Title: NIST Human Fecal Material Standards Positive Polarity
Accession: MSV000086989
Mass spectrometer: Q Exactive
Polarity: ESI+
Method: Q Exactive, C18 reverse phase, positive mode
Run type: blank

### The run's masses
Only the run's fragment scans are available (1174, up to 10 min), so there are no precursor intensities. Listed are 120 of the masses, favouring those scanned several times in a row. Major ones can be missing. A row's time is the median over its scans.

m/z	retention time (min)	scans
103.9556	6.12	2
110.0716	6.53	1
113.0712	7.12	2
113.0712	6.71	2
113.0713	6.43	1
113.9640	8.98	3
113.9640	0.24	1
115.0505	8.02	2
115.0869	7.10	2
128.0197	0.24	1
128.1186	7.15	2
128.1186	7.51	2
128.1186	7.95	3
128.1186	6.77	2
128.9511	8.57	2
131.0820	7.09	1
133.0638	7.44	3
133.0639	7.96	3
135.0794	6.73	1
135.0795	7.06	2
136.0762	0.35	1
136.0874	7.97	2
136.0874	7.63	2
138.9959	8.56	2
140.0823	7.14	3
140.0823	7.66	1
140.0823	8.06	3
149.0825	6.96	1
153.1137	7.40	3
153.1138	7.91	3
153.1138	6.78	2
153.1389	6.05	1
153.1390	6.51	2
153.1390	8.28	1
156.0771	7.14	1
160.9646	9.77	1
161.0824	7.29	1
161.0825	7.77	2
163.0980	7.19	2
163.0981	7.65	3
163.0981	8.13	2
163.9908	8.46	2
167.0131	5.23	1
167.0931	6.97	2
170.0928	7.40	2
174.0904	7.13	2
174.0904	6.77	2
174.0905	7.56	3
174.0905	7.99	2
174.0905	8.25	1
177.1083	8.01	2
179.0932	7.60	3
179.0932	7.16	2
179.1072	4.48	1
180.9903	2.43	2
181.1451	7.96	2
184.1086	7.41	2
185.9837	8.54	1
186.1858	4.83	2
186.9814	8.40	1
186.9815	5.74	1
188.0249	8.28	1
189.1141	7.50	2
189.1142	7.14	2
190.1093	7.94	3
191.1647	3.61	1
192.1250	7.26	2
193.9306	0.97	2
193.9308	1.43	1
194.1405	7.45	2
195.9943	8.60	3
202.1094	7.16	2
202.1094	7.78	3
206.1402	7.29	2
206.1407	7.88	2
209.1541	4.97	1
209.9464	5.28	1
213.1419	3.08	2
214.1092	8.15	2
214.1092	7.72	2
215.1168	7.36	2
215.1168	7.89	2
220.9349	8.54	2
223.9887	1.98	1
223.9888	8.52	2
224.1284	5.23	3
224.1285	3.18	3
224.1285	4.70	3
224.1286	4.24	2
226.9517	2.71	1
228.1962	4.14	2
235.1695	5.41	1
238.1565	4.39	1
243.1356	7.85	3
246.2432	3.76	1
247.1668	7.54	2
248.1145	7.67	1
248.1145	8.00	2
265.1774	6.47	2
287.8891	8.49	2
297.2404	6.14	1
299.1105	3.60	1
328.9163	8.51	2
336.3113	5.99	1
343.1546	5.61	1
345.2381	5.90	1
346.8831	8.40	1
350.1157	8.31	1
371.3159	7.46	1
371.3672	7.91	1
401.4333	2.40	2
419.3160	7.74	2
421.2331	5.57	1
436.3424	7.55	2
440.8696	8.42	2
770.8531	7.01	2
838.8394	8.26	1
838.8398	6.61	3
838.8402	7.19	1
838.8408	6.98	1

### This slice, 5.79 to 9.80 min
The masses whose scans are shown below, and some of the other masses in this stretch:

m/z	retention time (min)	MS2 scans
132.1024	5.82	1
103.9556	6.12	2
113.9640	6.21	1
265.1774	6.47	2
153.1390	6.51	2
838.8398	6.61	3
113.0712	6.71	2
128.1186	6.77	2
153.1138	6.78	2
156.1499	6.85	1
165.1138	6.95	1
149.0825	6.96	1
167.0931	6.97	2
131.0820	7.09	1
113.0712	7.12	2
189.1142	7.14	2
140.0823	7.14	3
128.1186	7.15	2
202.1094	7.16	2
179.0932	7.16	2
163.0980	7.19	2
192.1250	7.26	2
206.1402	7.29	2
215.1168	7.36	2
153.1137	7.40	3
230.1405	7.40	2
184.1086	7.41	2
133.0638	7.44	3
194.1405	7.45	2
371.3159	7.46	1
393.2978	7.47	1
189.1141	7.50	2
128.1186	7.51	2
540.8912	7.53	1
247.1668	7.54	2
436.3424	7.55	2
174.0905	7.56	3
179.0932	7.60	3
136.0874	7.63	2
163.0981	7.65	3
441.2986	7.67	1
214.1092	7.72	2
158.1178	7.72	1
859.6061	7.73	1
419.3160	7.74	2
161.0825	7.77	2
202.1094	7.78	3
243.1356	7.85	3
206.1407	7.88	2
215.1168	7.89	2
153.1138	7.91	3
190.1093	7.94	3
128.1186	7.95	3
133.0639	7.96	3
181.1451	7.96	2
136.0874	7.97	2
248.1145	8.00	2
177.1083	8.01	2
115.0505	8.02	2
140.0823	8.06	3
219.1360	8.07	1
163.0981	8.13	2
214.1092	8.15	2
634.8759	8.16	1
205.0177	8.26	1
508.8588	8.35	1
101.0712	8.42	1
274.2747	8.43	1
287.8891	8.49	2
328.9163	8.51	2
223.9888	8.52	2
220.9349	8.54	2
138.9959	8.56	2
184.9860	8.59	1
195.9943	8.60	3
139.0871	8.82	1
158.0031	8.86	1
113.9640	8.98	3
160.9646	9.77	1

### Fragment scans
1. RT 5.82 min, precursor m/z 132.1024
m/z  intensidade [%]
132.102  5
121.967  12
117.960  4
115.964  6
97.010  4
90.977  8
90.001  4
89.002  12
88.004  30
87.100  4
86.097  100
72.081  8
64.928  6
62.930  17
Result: Tentatively Leucine, CC(C)CC(N)C(=O)O or a related isomer (C6H13NO2, [M+H]+). Confidence 0.67.
Fragment ions:
132.102: C6H14NO2+ precursor
86.097: C5H12N+ (loss of CH2O2)
72.081: C4H10N+ (loss of C2H4O2)

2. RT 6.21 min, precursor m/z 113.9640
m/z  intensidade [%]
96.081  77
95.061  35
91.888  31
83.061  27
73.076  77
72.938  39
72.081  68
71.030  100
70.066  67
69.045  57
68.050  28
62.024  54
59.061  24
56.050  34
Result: Unassigned.

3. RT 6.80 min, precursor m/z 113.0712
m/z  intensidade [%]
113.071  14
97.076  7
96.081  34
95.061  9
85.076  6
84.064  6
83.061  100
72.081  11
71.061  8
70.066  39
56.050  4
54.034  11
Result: Likely formula C5H8N2O ([M+H]+, ion C5H9N2O+). Confidence 0.77.
Fragment ions:
113.071: C5H9N2O+ precursor
95.061: C5H7N2+ (loss of H2O)
85.076: C4H9N2+ (loss of CO)
83.061: C4H7N2+ (loss of CH2O)
71.061: C3H7N2+ (loss of C2H2O)
70.066: C4H8N+ (loss of HNCO)
56.050: C3H6N+ (loss of C2H3NO)
54.034: C3H4N+ (loss of C2H5NO)

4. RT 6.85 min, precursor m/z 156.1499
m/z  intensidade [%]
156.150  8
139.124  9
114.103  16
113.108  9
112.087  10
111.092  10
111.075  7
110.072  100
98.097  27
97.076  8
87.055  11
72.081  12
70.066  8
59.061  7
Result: Likely formula C8H17N3 ([M+H]+, ion C8H18N3+). Some main peaks are unassigned, so the spectrum may be mixed.

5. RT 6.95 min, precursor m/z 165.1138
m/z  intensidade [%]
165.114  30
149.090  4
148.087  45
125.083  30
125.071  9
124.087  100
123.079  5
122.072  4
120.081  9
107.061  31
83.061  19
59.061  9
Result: The ion is C8H13N4+. This scan alone may not settle the call. Confidence 0.92.
Fragment ions:
165.114: C8H13N4+ precursor
148.087: C8H10N3+ (loss of NH3)
125.083: C5H9N4+ (loss of C3H4)
124.087: C6H10N3+ (loss of C2H3N)
122.072: C6H8N3+ (loss of C2H5N)
107.061: C6H7N2+ (loss of C2H6N2)
83.061: C4H7N2+ (loss of C4H6N2)
59.061: C2H7N2+ (loss of C6H6N2)

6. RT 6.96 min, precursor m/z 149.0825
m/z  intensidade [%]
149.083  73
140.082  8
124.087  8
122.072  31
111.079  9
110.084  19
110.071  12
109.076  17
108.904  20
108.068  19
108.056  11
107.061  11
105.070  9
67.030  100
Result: Likely formula C7H8N4 ([M+H]+, ion C7H9N4+). Confidence 0.90.
Structure candidates for C7H8N4 [M+H]+, most likely first:
39% (2,6-dimethylpyrimidin-4-yl)cyanamide, Cc1cc(NC#N)nc(C)n1
28% (4,6-Dimethylpyrimidin-2-yl)cyanamide, Cc1cc(C)nc(NC#N)n1
6% 5,7-dimethyl-[1,2,4]triazolo[1,5-a]pyrimidine, Cc1cc(C)n2ncnc2n1
27% not listed
Fragment ions:
149.083: C7H9N4+ precursor
122.072: C6H8N3+ (loss of HCN)
110.071: C5H8N3+ (loss of C2HN)
109.076: C6H9N2+ (loss of CN2)
108.068: C6H8N2+•
108.056: C5H6N3+ (loss of C2H3N)
107.061: C6H7N2+ (loss of CH2N2)
67.030: C3H3N2+ (loss of C4H6N2)

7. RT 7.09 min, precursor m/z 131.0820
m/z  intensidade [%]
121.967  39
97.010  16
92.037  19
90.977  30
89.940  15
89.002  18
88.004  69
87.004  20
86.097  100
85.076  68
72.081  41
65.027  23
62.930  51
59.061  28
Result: Best ion formula, uncertain: C5H11N2O2+. This ion alone may not settle the call. Some main peaks are unassigned, so the spectrum may be mixed.

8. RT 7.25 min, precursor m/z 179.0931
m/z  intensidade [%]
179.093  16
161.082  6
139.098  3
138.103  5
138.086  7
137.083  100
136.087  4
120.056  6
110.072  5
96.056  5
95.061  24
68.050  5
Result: Likely formula C8H10N4O ([M+H]+, ion C8H11N4O+). Confidence 0.84.
Fragment ions:
179.093: C8H11N4O+ precursor
161.082: C8H9N4+ (loss of H2O)
137.083: C6H9N4+ (loss of C2H2O)
136.087: C7H10N3+ (loss of HNCO)
120.056: C6H6N3+ (loss of C2H5NO)
110.072: C5H8N3+ (loss of C3H3NO)
96.056: C4H6N3+ (loss of C4H5NO)
95.061: C5H7N2+ (loss of C3H4N2O)
68.050: C4H6N+ (loss of C4H5N3O)

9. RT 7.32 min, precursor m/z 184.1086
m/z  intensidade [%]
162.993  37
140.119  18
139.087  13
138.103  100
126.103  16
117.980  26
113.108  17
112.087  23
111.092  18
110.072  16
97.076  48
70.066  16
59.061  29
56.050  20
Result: Likely formula C8H13N3O2 ([M+H]+, ion C8H14N3O2+). Confidence 0.76.
Fragment ions:
140.119: C7H14N3+ (loss of CO2)
139.087: C7H11N2O+ (loss of CH3NO)
138.103: C7H12N3+ (loss of CH2O2)
126.103: C6H12N3+ (loss of C2H2O2)
113.108: C6H13N2+ (loss of C2HNO2)
112.087: C5H10N3+ (loss of C3H4O2)
111.092: C6H11N2+ (loss of C2H3NO2)
110.072: C5H8N3+ (loss of C3H6O2)
97.076: C5H9N2+ (loss of C3H5NO2)
70.066: C4H8N+ (loss of C4H6N2O2)
59.061: C2H7N2+ (loss of C6H7NO2)
56.050: C3H6N+ (loss of C5H8N2O2)

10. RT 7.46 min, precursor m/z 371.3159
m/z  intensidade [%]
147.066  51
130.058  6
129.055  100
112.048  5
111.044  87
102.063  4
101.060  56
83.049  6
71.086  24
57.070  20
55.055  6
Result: [M+H]+ of Di(2-ethylhexyl) adipate (C22H42O4); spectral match. CCCCC(CC)COC(=O)CCCCC(=O)OCC(CC)CCCC.
Fragment ions:
147.066: C6H11O4+
129.055: C6H9O3+
111.044: C6H7O2+
101.060: C5H9O2+
83.049: C5H7O+
71.086: C5H11+
57.070: C4H9+ (piece *CCCC)
55.055: C4H7+

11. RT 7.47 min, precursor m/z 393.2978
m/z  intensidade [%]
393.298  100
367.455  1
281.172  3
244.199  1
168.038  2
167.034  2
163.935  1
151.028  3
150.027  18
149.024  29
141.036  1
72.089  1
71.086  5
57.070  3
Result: Comes out with scan 10, and the two masses fit one molecule, C22H42O4, as [M+H]+ there and [M+Na]+ here. The ion is then C22H42NaO4+.

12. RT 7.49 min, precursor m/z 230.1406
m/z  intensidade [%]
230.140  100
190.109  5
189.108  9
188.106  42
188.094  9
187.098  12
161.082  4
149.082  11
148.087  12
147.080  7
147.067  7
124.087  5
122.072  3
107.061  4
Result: Likely formula C12H15N5 ([M+H]+, ion C12H16N5+). This scan alone may not settle the call. Confidence 0.77.
Fragment ions:
230.140: C12H16N5+ precursor
190.109: C9H12N5+ (loss of C3H4)
188.106: C10H12N4+•
188.094: C9H10N5+ (loss of C3H6)
187.098: C10H11N4+ (loss of C2H5N)
161.082: C8H9N4+ (loss of C4H7N)
149.082: C7H9N4+ (loss of C5H7N)
148.087: C8H10N3+ (loss of C4H6N2)
147.080: C8H9N3+•
147.067: C7H7N4+ (loss of C5H9N)
124.087: C6H10N3+ (loss of C6H6N2)
122.072: C6H8N3+ (loss of C6H8N2)
107.061: C6H7N2+ (loss of C6H9N3)

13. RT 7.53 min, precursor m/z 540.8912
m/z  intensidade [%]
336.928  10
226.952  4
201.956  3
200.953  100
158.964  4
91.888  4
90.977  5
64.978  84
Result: Reads as inorganic or metal-containing ion. Confidence 0.80.

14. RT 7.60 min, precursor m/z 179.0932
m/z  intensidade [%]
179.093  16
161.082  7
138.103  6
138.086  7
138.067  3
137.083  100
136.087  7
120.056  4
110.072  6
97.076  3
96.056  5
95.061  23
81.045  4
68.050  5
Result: Likely formula C8H10N4O ([M+H]+, ion C8H11N4O+). Confidence 0.88.
Fragment ions:
179.093: C8H11N4O+ precursor
161.082: C8H9N4+ (loss of H2O)
137.083: C6H9N4+ (loss of C2H2O)
136.087: C7H10N3+ (loss of HNCO)
110.072: C5H8N3+ (loss of C3H3NO)
96.056: C4H6N3+ (loss of C4H5NO)
95.061: C5H7N2+ (loss of C3H4N2O)
68.050: C4H6N+ (loss of C4H5N3O)

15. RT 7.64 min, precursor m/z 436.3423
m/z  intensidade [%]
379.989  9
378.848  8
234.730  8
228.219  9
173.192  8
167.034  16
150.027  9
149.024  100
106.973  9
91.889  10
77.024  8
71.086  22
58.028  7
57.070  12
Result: Likely formula C26H42O4 ([M+NH4]+, ion C26H46NO4+). This scan alone may not settle the call. Confidence 0.87.
Structure candidates for C26H42O4 [M+NH4]+, most likely first:
10% Dinonyl phthalate, CCCCCCCCCOC(=O)c1ccccc1C(=O)OCCCCCCCCC
5% Octyl decyl phthalate, CCCCCCCCCCOC(=O)c1ccccc1C(=O)OCCCCCCCC
3% 1-O-heptyl 2-O-undecyl benzene-1,2-dicarboxylate, CCCCCCCCCCCOC(=O)c1ccccc1C(=O)OCCCCCCC
3% bis(2-ethylheptyl) benzene-1,2-dicarboxylate, CCCCCC(CC)COC(=O)c1ccccc1C(=O)OCC(CC)CCCCC
79% not listed
Fragment ions:
167.034: C8H7O4+
149.024: C8H5O3+
77.024: C2H5O3+
71.086: C5H11+
57.070: C4H9+

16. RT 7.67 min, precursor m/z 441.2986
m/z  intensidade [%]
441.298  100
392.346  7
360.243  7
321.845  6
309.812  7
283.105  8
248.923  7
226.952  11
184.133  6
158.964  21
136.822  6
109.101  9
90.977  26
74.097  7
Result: Best ion formula, uncertain: C26H42NaO4+. This scan alone may not settle the call.

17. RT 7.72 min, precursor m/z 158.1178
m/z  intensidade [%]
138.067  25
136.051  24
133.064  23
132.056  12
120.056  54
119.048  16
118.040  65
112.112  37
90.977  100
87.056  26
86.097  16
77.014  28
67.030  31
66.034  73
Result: Likely formula C8H15NO2 ([M+H]+, ion C8H16NO2+). Some main peaks are unassigned, so the spectrum may be mixed.

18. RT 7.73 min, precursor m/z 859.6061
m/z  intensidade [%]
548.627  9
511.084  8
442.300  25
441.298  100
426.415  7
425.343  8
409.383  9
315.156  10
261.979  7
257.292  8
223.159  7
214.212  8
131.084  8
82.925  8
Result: Tentatively Diisononyl phthalate, CC(C)CCCCCCOC(=O)c1ccccc1C(=O)OCCCCCCC(C)C or a related isomer (C26H42O4, [2M+Na]+). This ion alone may not settle the call. Confidence 0.53.
Fragment ions:
315.156: C17H24NaO4+

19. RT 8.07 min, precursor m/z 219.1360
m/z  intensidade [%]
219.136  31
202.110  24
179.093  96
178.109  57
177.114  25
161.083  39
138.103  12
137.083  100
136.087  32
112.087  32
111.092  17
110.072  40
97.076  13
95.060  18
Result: The ion is C10H15N6+. This scan alone may not settle the call. Confidence 0.95.
Fragment ions:
219.136: C10H15N6+ precursor
202.110: C10H12N5+ (loss of NH3)
178.109: C8H12N5+ (loss of C2H3N)
161.083: C8H9N4+ (loss of C2H6N2)
138.103: C7H12N3+ (loss of C3H3N3)
137.083: C6H9N4+ (loss of C4H6N2)
136.087: C7H10N3+ (loss of C3H5N3)
112.087: C5H10N3+ (loss of C5H5N3)
111.092: C6H11N2+ (loss of C4H4N4)
110.072: C5H8N3+ (loss of C5H7N3)
97.076: C5H9N2+ (loss of C5H6N4)
95.060: C5H7N2+ (loss of C5H8N4)

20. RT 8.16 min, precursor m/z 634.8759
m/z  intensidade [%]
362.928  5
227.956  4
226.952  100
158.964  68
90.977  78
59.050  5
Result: Reads as salt cluster ion. Confidence 0.80.

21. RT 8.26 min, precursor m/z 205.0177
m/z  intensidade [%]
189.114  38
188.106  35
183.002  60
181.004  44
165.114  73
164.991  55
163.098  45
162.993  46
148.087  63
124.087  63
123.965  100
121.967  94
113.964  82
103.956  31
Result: Probably not a sample metabolite as such: iron adduct ion, FeC7H9N4+. This scan alone may not settle the call. Confidence 0.75.

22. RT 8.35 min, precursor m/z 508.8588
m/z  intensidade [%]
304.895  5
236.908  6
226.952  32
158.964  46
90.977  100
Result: Reads as inorganic or metal-containing ion. Confidence 0.80.

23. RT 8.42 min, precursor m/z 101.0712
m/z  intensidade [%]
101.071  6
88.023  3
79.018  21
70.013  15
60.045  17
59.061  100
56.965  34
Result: Likely formula C4H8N2O ([M+H]+, ion C4H9N2O+). This scan alone may not settle the call. Confidence 0.75.
Structure candidates for C4H8N2O [M+H]+, most likely first:
15% N-(1-aminoethenyl)acetamide, C=C(N)NC(C)=O
6% N-(methyliminomethyl)acetamide, CN=CNC(C)=O
79% not listed
Fragment ions:
101.071: C4H9N2O+ precursor
60.045: C2H6NO+ (loss of C2H3N)
59.061: C2H7N2+ (loss of C2H2O)

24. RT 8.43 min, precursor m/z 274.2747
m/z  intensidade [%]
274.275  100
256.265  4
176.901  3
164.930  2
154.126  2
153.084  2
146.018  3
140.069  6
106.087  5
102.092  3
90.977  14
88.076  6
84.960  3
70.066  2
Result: The ion is C16H36NO2+.

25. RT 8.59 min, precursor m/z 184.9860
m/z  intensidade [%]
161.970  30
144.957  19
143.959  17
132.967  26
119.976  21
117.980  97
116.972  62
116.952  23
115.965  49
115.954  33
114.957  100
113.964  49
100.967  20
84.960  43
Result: Reads as inorganic or metal-containing ion. Confidence 0.80.

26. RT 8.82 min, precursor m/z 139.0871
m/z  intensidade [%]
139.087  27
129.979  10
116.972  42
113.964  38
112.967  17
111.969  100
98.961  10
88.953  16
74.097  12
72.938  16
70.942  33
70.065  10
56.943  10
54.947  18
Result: Best ion formula, uncertain: C7H11N2O+. The call may need more than this one scan. Some main peaks are unassigned, so the spectrum may be mixed.

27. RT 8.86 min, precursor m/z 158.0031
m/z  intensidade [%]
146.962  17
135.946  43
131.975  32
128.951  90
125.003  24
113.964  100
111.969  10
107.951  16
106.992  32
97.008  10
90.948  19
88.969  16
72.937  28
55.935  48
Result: Reads as inorganic or metal-containing ion. Confidence 0.80.

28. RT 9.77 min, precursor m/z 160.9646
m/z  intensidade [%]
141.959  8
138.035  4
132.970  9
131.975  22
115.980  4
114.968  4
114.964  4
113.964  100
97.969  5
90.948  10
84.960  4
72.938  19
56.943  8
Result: Reads as inorganic or metal-containing ion. Confidence 0.80.

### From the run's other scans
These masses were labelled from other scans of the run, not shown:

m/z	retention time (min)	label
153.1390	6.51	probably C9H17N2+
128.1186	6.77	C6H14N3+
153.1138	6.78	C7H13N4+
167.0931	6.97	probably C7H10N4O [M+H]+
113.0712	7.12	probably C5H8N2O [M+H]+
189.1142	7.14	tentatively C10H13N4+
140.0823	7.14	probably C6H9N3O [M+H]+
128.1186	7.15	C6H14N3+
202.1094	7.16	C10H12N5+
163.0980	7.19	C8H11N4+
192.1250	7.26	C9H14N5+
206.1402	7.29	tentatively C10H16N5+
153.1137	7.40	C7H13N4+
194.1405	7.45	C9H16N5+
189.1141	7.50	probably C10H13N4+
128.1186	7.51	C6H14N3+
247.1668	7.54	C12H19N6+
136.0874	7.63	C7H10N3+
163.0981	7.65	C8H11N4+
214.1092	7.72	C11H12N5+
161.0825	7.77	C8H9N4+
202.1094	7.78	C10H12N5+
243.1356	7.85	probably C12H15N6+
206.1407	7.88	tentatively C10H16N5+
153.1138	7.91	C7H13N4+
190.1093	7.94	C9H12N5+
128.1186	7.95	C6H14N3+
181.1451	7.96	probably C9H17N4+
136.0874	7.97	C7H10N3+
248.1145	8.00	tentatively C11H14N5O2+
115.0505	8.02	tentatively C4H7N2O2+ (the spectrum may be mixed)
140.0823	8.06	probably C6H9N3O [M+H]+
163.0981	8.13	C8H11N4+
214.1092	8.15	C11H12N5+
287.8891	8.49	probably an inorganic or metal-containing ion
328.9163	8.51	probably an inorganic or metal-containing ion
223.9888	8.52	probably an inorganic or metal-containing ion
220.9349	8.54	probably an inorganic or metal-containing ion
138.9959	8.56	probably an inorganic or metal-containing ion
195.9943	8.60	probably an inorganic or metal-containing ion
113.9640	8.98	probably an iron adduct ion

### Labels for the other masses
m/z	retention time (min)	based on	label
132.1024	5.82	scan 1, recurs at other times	tentatively Leucine or an isomer, C6H13NO2 [M+H]+ (perhaps background, or a peak's tail)
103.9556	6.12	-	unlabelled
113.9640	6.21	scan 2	unlabelled
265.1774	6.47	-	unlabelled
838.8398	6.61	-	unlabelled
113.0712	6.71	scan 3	probably C5H8N2O [M+H]+
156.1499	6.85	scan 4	probably C8H17N3 [M+H]+ (the spectrum may be mixed)
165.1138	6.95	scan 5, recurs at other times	probably C8H13N4+ (perhaps background, or a peak's tail)
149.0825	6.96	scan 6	probably C7H8N4 [M+H]+
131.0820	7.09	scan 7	tentatively C5H11N2O2+ (the spectrum may be mixed)
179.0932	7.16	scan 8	probably C8H10N4O [M+H]+
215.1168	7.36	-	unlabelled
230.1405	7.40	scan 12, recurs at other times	probably C12H15N5 [M+H]+ (perhaps background, or a peak's tail)
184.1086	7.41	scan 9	probably C8H13N3O2 [M+H]+
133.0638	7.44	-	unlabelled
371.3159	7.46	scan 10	putatively Di(2-ethylhexyl) adipate, C22H42O4 [M+H]+, usually a lab contaminant
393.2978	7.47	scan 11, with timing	probably [M+Na]+ of the molecule that gives 371.3159 (putatively Di(2-ethylhexyl) adipate), usually a lab contaminant
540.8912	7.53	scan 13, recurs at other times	probably an inorganic or metal-containing ion (perhaps background, or a peak's tail)
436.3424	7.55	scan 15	probably C26H42O4 [M+NH4]+
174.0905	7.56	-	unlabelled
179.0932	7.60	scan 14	probably C8H10N4O [M+H]+
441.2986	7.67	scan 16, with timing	probably [M+Na]+ of the molecule that gives 859.6061 (tentatively Diisononyl phthalate or an isomer), usually a lab contaminant
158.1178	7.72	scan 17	probably C8H15NO2 [M+H]+ (the spectrum may be mixed)
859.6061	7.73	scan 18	tentatively Diisononyl phthalate or an isomer, C26H42O4 [2M+Na]+, usually a lab contaminant
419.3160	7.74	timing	probably [M+H]+ of the molecule that gives 859.6061 (tentatively Diisononyl phthalate or an isomer), usually a lab contaminant
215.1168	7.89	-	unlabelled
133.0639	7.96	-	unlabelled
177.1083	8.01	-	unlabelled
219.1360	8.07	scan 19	probably C10H15N6+
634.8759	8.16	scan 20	probably a salt cluster ion
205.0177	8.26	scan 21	probably an iron adduct ion
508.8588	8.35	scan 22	probably an inorganic or metal-containing ion
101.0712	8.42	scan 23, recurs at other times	probably C4H8N2O [M+H]+ (perhaps background, or a peak's tail)
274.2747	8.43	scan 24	probably C16H36NO2+
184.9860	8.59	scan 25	probably an inorganic or metal-containing ion
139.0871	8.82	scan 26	tentatively C7H11N2O+ (the spectrum may be mixed)
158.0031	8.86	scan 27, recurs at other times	probably an inorganic or metal-containing ion (perhaps background, or a peak's tail)
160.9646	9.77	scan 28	probably an inorganic or metal-containing ion

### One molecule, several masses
- At 7.46 min, 2 masses probably come from one molecule, putatively Di(2-ethylhexyl) adipate (C22H42O4), usually a lab contaminant: 371.3159 [M+H]+ and 393.2978 [M+Na]+.
- At 7.73 min, 3 masses probably come from one molecule, tentatively Diisononyl phthalate or an isomer (C26H42O4), usually a lab contaminant: 859.6061 [2M+Na]+, 419.3160 [M+H]+ and 441.2986 [M+Na]+.